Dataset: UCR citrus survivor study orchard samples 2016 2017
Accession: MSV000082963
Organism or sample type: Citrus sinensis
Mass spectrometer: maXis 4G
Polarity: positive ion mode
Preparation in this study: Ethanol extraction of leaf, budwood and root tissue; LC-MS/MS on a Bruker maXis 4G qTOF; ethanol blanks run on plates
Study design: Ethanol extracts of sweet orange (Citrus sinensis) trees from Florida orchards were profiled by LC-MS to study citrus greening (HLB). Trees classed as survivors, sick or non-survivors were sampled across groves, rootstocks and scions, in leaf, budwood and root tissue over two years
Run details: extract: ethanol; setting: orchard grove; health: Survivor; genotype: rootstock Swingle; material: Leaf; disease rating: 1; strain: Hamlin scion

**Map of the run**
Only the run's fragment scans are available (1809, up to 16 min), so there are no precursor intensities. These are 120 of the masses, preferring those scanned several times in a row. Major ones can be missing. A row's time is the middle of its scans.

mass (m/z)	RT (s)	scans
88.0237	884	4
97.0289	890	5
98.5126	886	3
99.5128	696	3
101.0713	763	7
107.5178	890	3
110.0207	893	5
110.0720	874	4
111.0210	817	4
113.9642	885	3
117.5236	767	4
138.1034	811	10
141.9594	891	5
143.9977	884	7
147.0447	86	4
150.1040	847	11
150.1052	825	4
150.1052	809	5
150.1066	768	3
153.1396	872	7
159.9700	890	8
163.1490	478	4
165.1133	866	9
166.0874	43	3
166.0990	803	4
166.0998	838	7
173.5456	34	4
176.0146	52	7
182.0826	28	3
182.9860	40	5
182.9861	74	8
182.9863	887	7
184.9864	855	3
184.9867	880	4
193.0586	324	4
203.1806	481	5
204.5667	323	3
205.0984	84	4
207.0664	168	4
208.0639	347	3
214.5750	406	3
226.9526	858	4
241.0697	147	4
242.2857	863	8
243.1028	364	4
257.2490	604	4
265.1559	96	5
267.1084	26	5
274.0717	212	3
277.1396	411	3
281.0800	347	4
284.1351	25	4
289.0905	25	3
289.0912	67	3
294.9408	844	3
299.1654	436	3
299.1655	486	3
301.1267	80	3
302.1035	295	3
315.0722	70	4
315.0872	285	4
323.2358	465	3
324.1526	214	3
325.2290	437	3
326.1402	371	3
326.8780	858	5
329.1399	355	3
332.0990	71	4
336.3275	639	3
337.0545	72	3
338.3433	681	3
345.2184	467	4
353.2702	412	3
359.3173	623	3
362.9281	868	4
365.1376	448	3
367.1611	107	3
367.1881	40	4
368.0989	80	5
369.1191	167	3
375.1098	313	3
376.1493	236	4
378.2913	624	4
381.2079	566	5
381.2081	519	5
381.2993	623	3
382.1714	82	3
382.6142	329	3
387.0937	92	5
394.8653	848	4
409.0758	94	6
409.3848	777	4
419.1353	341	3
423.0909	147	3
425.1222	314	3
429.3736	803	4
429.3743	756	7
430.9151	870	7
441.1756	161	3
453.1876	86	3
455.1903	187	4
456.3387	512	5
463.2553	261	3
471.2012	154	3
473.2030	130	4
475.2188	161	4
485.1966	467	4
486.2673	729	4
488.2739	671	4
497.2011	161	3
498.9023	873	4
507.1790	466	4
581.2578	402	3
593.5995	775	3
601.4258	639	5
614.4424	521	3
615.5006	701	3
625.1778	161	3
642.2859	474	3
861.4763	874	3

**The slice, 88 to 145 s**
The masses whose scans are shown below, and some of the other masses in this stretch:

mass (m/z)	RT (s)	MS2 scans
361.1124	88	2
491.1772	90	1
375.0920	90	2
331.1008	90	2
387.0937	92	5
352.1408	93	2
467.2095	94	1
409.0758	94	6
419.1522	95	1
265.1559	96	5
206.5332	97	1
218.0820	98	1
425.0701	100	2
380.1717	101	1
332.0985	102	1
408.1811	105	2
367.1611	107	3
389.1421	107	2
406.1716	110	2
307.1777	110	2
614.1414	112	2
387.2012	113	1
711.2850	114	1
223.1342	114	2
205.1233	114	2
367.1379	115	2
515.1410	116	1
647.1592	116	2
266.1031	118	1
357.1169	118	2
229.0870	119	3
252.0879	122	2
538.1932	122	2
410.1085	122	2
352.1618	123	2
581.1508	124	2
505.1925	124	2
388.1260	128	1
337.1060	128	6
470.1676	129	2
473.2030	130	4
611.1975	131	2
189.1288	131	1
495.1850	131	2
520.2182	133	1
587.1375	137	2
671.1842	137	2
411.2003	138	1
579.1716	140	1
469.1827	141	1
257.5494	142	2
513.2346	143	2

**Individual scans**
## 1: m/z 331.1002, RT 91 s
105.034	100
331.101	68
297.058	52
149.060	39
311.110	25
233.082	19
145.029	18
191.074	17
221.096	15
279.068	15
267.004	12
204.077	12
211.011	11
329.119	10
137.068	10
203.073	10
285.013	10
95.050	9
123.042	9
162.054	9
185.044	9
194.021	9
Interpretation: Likely formula C12H20O9 ([M+Na]+, ion C12H20NaO9+). Another ion of the same compound would help confirm this. (p = 0.90).
Peak formulas, by exact mass:
  95.050 = C6H7O+
  105.034 = C7H5O+
  145.029 = C9H5O2+
  149.060 = C9H9O2+
  185.044 = C8H9O5+
  331.101 = precursor

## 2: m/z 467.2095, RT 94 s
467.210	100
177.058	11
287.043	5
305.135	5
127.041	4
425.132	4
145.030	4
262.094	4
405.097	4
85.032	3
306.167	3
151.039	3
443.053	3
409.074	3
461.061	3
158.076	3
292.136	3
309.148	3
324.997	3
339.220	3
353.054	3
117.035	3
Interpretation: Ion formula probably C18H36NaO12+. Another ion of the same compound would help confirm this.

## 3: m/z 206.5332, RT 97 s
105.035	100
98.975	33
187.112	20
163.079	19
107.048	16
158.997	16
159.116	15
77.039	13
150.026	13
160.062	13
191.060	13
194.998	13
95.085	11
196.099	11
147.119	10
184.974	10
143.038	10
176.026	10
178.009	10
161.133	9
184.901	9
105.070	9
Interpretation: No formula scored well. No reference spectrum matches.

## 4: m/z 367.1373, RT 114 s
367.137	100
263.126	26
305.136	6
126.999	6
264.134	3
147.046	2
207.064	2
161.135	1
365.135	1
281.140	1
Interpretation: Likely formula C16H24O8 ([M+Na]+, ion C16H24NaO8+). (p = 0.96).
Peak formulas, by exact mass:
  126.999 = C3H4NaO4+
  305.136 = C15H22NaO5+ (loss of CH2O3)
  367.137 = precursor

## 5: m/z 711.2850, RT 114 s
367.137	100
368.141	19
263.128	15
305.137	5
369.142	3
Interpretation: Appears at about the same time as scan 4, and together they fit one molecule, C16H24O8, as [M+Na]+ there and [2M+Na]+ here. That would make the ion C32H48NaO16+.
Peak formulas, by exact mass:
  263.128 = C15H19O4+

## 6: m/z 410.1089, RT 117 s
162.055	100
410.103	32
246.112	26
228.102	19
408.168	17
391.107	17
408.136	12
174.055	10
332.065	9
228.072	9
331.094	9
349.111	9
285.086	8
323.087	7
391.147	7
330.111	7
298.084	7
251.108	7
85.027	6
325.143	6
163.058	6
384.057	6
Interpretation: Likely formula C18H19NO10 ([M+H]+, ion C18H20NO10+). A better scan would help confirm this. (p = 0.73).
Peak formulas, by exact mass:
  85.027 = C4H5O2+
  162.055 = C9H8NO2+
  174.055 = C10H8NO2+
  228.072 = C6H14NO8+ (loss of C12H6O2)
  228.102 = C14H14NO2+ (loss of C4H6O8)
  246.112 = C14H16NO3+ (loss of C4H4O7)
  251.108 = C17H15O2+ (loss of CH5NO8)
  410.103 = precursor

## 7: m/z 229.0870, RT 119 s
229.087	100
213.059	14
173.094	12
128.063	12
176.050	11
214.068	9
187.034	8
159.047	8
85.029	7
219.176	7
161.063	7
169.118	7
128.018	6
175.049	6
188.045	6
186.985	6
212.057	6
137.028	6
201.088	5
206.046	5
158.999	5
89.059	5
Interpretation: Ion formula probably C14H13O3+.

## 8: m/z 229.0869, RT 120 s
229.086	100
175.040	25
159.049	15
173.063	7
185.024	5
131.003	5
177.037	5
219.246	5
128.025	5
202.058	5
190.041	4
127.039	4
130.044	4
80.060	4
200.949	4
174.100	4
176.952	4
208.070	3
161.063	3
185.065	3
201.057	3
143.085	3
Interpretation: Composition C14H13O3+; not identified further. A better scan would help confirm this.

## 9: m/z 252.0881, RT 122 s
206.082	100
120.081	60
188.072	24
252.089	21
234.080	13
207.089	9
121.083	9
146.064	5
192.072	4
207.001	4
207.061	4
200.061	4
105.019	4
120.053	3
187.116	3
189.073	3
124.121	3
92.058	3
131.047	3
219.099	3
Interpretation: Likely formula C12H13NO5 ([M+H]+, ion C12H14NO5+). A better scan would help confirm this. (p = 0.77).
Possible structures for C12H13NO5 [M+H]+ (probability):
  n-carboxyacetyl-d-phenylalanine, O=C(O)CC(=O)NC(Cc1ccccc1)C(=O)O 0.30
  2-[(2-methoxy-2-oxoacetyl)amino]-3-phenylpropanoic acid, COC(=O)C(=O)NC(Cc1ccccc1)C(=O)O (in silico) 0.03
  other 0.67
Peak formulas, by exact mass:
  120.081 = C8H10N+ (loss of C4H4O5)
  206.082 = C11H12NO3+ (loss of CH2O2)

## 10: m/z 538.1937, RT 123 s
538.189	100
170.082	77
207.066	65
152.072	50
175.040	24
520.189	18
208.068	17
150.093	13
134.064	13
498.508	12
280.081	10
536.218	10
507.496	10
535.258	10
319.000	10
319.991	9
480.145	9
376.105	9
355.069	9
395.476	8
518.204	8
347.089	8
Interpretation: Composition C25H32NO12+; not identified further. A better scan would help confirm this.

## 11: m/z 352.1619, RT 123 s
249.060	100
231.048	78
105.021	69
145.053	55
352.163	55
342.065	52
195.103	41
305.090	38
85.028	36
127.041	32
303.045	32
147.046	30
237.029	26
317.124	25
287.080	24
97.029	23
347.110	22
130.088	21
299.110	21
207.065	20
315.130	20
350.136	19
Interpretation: Composition C14H26NO9+; not identified further. A better scan would help confirm this.

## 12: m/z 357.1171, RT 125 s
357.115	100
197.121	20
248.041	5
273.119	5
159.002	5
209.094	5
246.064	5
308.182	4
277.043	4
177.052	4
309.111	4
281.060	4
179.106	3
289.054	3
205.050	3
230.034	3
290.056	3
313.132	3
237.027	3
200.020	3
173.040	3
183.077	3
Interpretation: Ion formula probably C16H21O9+. A better scan would help confirm this.

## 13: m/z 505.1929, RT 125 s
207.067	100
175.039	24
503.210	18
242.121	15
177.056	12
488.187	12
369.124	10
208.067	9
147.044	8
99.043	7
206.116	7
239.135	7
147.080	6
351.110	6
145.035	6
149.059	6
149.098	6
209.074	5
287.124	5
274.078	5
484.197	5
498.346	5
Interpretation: Composition C22H33O13+; not identified further. A better scan would help confirm this.

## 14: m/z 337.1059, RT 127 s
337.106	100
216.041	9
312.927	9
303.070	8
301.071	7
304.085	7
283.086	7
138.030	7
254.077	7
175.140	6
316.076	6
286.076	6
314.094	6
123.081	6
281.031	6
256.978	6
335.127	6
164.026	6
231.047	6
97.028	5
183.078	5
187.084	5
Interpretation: Ion formula probably C18H18NaO5+. Another ion of the same compound would help confirm this.

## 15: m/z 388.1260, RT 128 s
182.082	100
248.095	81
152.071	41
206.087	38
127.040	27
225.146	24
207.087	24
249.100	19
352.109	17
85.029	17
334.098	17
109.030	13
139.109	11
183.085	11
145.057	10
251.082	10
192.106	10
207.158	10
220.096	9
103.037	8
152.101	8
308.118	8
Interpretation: Low-mass fragments fit 152.071 C8H10NO2+, 85.029 C4H5O2+. No formula scored well. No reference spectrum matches.

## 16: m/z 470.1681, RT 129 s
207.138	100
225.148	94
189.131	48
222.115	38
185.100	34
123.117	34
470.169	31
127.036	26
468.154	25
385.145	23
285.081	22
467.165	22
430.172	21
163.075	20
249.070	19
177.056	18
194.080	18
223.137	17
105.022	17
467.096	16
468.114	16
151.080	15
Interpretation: Low-mass fragments fit 123.117 C9H15+. No formula scored well. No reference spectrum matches.

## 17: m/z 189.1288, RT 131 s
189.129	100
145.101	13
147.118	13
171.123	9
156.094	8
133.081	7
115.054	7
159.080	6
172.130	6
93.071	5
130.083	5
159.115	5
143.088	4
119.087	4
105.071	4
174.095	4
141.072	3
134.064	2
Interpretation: Composition C13H17O+; not identified further. A better scan would help confirm this.

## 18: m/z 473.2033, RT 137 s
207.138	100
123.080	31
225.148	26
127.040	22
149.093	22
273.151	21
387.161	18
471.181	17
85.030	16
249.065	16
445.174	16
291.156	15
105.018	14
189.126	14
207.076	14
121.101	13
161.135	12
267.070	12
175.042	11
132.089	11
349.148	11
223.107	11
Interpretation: Ion formula probably C22H33O11+. (p = 0.75).
Peak formulas, by exact mass:
  105.018 = C3H5O4+
  121.101 = C9H13+
  123.080 = C8H11O+
  127.040 = C6H7O3+
  189.126 = C13H17O+
  207.138 = C13H19O2+
  225.148 = C13H21O3+
  267.070 = C9H15O9+
  291.156 = C17H23O4+ (loss of C5H10O7)
  349.148 = C15H25O9+ (loss of C7H8O2)
  387.161 = C18H27O9+ (loss of C4H6O2)

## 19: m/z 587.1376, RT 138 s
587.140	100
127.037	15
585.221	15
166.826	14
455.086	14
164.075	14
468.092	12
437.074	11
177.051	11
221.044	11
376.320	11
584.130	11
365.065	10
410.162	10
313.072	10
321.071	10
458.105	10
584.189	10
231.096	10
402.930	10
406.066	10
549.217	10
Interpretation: Ion formula probably C26H28NaO14+. (p = 0.59).
Possible structures for C26H28O14 [M+Na]+ (probability):
  Kaenpferol 3-xyloside 7-rhamnoside, CC1OC(Oc2cc(O)c3c(=O)c(OC4OCC(O)C(O)C4O)c(-c4ccc(O)cc4)oc3c2)C(O)C(O)C1O 0.11
  O=c1cc(-c2ccc(O)cc2)oc2c(C3OC(CO)C(O)C(O)C3OC3OC(CO)C(O)C3O)c(O)cc(O)c12 0.06
  other 0.83
Peak formulas, by exact mass:
  127.037 = C4H8NaO3+
  177.051 = C8H10NaO3+
  437.074 = C19H17O12+ (loss of C7H11NaO2)
  587.140 = precursor

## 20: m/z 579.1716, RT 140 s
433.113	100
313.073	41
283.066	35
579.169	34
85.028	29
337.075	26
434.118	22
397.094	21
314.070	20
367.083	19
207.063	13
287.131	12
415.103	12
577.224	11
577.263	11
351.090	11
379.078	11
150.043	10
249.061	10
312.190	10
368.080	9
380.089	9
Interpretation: [M+H]+ of C27H30O14: Vitexin-2''-O-rhamnoside, CC1OC(OC2C(c3c(O)cc(O)c4c(=O)cc(-c5ccc(O)cc5)oc34)OC(CO)C(O)C2O)C(O)C(O)C1O, or an isomer much like it. (p = 0.93).
Possible structures for C27H30O14 [M+H]+ (probability):
  Vitexin-2''-O-rhamnoside, CC1OC(OC2C(c3c(O)cc(O)c4c(=O)cc(-c5ccc(O)cc5)oc34)OC(CO)C(O)C2O)C(O)C(O)C1O 0.46
  isovitexin 2''-O-rhamnoside, CC1OC(OC2C(c3c(O)cc4oc(-c5ccc(O)cc5)cc(=O)c4c3O)OC(CO)C(O)C2O)C(O)C(O)C1O 0.03
  other 0.51
Peak formulas, by exact mass:
  85.028 = C4H5O2+
  249.061 = C9H13O8+
  283.066 = C9H15O10+
  337.075 = C12H17O11+
  351.090 = C13H19O11+
  367.083 = C20H15O7+
  415.103 = C21H19O9+ (loss of C6H12O5)
  433.113 = C21H21O10+ (loss of C6H10O4)
  579.169 = precursor

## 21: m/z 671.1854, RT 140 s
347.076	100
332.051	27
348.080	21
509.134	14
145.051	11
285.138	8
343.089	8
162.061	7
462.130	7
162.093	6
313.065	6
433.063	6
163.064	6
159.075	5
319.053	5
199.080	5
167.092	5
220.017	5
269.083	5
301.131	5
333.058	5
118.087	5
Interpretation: Tentatively COc1cc(-c2oc3cc(O)c(OC)c(O)c3c(=O)c2OC2OC(CO)C(O)C(O)C2OC2OC(CO)C(O)C(O)C2O)ccc1O or a related isomer (C29H34O18, [M+H]+). (p = 0.50).
Peak formulas, by exact mass:
  167.092 = C6H15O5+
  199.080 = C6H15O7+
  269.083 = C16H13O4+
  333.058 = C16H13O8+
  343.089 = C11H19O12+
  347.076 = C17H15O8+
  433.063 = C16H17O14+

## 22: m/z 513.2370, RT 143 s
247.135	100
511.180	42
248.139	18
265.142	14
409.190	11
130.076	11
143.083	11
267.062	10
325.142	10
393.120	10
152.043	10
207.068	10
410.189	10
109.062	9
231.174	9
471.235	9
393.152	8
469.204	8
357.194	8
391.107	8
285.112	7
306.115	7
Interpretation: Composition C25H37O11+; not identified further. A better scan would help confirm this.

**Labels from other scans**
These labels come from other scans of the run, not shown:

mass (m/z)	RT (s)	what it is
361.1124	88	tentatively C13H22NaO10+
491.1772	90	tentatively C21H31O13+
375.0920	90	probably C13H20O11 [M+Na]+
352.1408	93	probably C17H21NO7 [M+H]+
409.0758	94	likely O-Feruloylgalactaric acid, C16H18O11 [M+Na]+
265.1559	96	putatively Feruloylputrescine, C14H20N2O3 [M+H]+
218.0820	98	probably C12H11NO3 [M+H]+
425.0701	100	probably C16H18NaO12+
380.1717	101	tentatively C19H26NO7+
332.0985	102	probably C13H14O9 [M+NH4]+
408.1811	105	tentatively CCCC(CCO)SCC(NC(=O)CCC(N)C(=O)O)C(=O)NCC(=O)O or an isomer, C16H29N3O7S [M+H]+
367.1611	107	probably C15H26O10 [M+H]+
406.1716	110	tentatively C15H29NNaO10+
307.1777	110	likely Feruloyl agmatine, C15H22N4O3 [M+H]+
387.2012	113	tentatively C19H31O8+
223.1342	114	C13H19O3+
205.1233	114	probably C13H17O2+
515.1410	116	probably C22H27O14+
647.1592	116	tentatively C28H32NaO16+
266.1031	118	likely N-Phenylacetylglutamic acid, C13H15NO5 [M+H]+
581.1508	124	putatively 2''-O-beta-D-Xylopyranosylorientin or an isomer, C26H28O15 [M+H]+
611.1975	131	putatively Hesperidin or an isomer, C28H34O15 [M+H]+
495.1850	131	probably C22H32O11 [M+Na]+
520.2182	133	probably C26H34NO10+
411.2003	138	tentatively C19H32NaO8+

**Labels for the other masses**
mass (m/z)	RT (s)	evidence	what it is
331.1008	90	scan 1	probably C12H20O9 [M+Na]+
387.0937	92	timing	probably [M+H]+ of the molecule that gives 409.0758 (likely O-Feruloylgalactaric acid)
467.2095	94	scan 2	tentatively C18H36NaO12+
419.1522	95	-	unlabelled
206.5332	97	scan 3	unlabelled
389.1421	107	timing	probably [M+Na]+ of the molecule that gives 367.1611 (C15H26O10)
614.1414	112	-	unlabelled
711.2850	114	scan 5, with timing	probably [2M+Na]+ of the molecule that gives 367.1379 (C16H24O8)
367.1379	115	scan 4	probably C16H24O8 [M+Na]+
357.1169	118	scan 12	tentatively C16H21O9+
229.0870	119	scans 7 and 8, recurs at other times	tentatively C14H13O3+ (perhaps background, or a peak's tail)
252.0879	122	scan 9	probably C12H13NO5 [M+H]+
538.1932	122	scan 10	probably C25H32NO12+
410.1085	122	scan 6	probably C18H19NO10 [M+H]+
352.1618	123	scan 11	probably C14H26NO9+
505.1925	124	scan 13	probably C22H33O13+
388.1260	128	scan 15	unlabelled
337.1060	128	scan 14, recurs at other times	tentatively C18H18NaO5+ (perhaps background, or a peak's tail)
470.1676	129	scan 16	unlabelled
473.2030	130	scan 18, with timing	probably [M+H]+ of the molecule that gives 495.1850 (C22H32O11)
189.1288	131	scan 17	probably C13H17O+
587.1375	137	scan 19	tentatively C26H28NaO14+
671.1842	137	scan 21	tentatively COc1cc(-c2oc3cc(O)c(OC)c(O)c3c(=O)c2OC2OC(CO)C(O)C(O)C2OC2OC(CO)C(O)C(O)C2O)ccc1O or an isomer, C29H34O18 [M+H]+
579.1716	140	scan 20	Vitexin-2''-O-rhamnoside or an isomer, C27H30O14 [M+H]+
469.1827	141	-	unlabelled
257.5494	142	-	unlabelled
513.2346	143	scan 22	probably C25H37O11+

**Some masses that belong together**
- At 94 s, 2 masses probably come from one molecule, likely O-Feruloylgalactaric acid (C16H18O11): 409.0758 [M+Na]+ and 387.0937 [M+H]+.
- At 107 s, 2 masses probably come from one molecule, C15H26O10: 367.1611 [M+H]+ and 389.1421 [M+Na]+.
- At 115 s, 2 masses probably come from one molecule, C16H24O8: 367.1379 [M+Na]+ and 711.2850 [2M+Na]+.
- At 131 s, 2 masses probably come from one molecule, C22H32O11: 495.1850 [M+Na]+ and 473.2030 [M+H]+.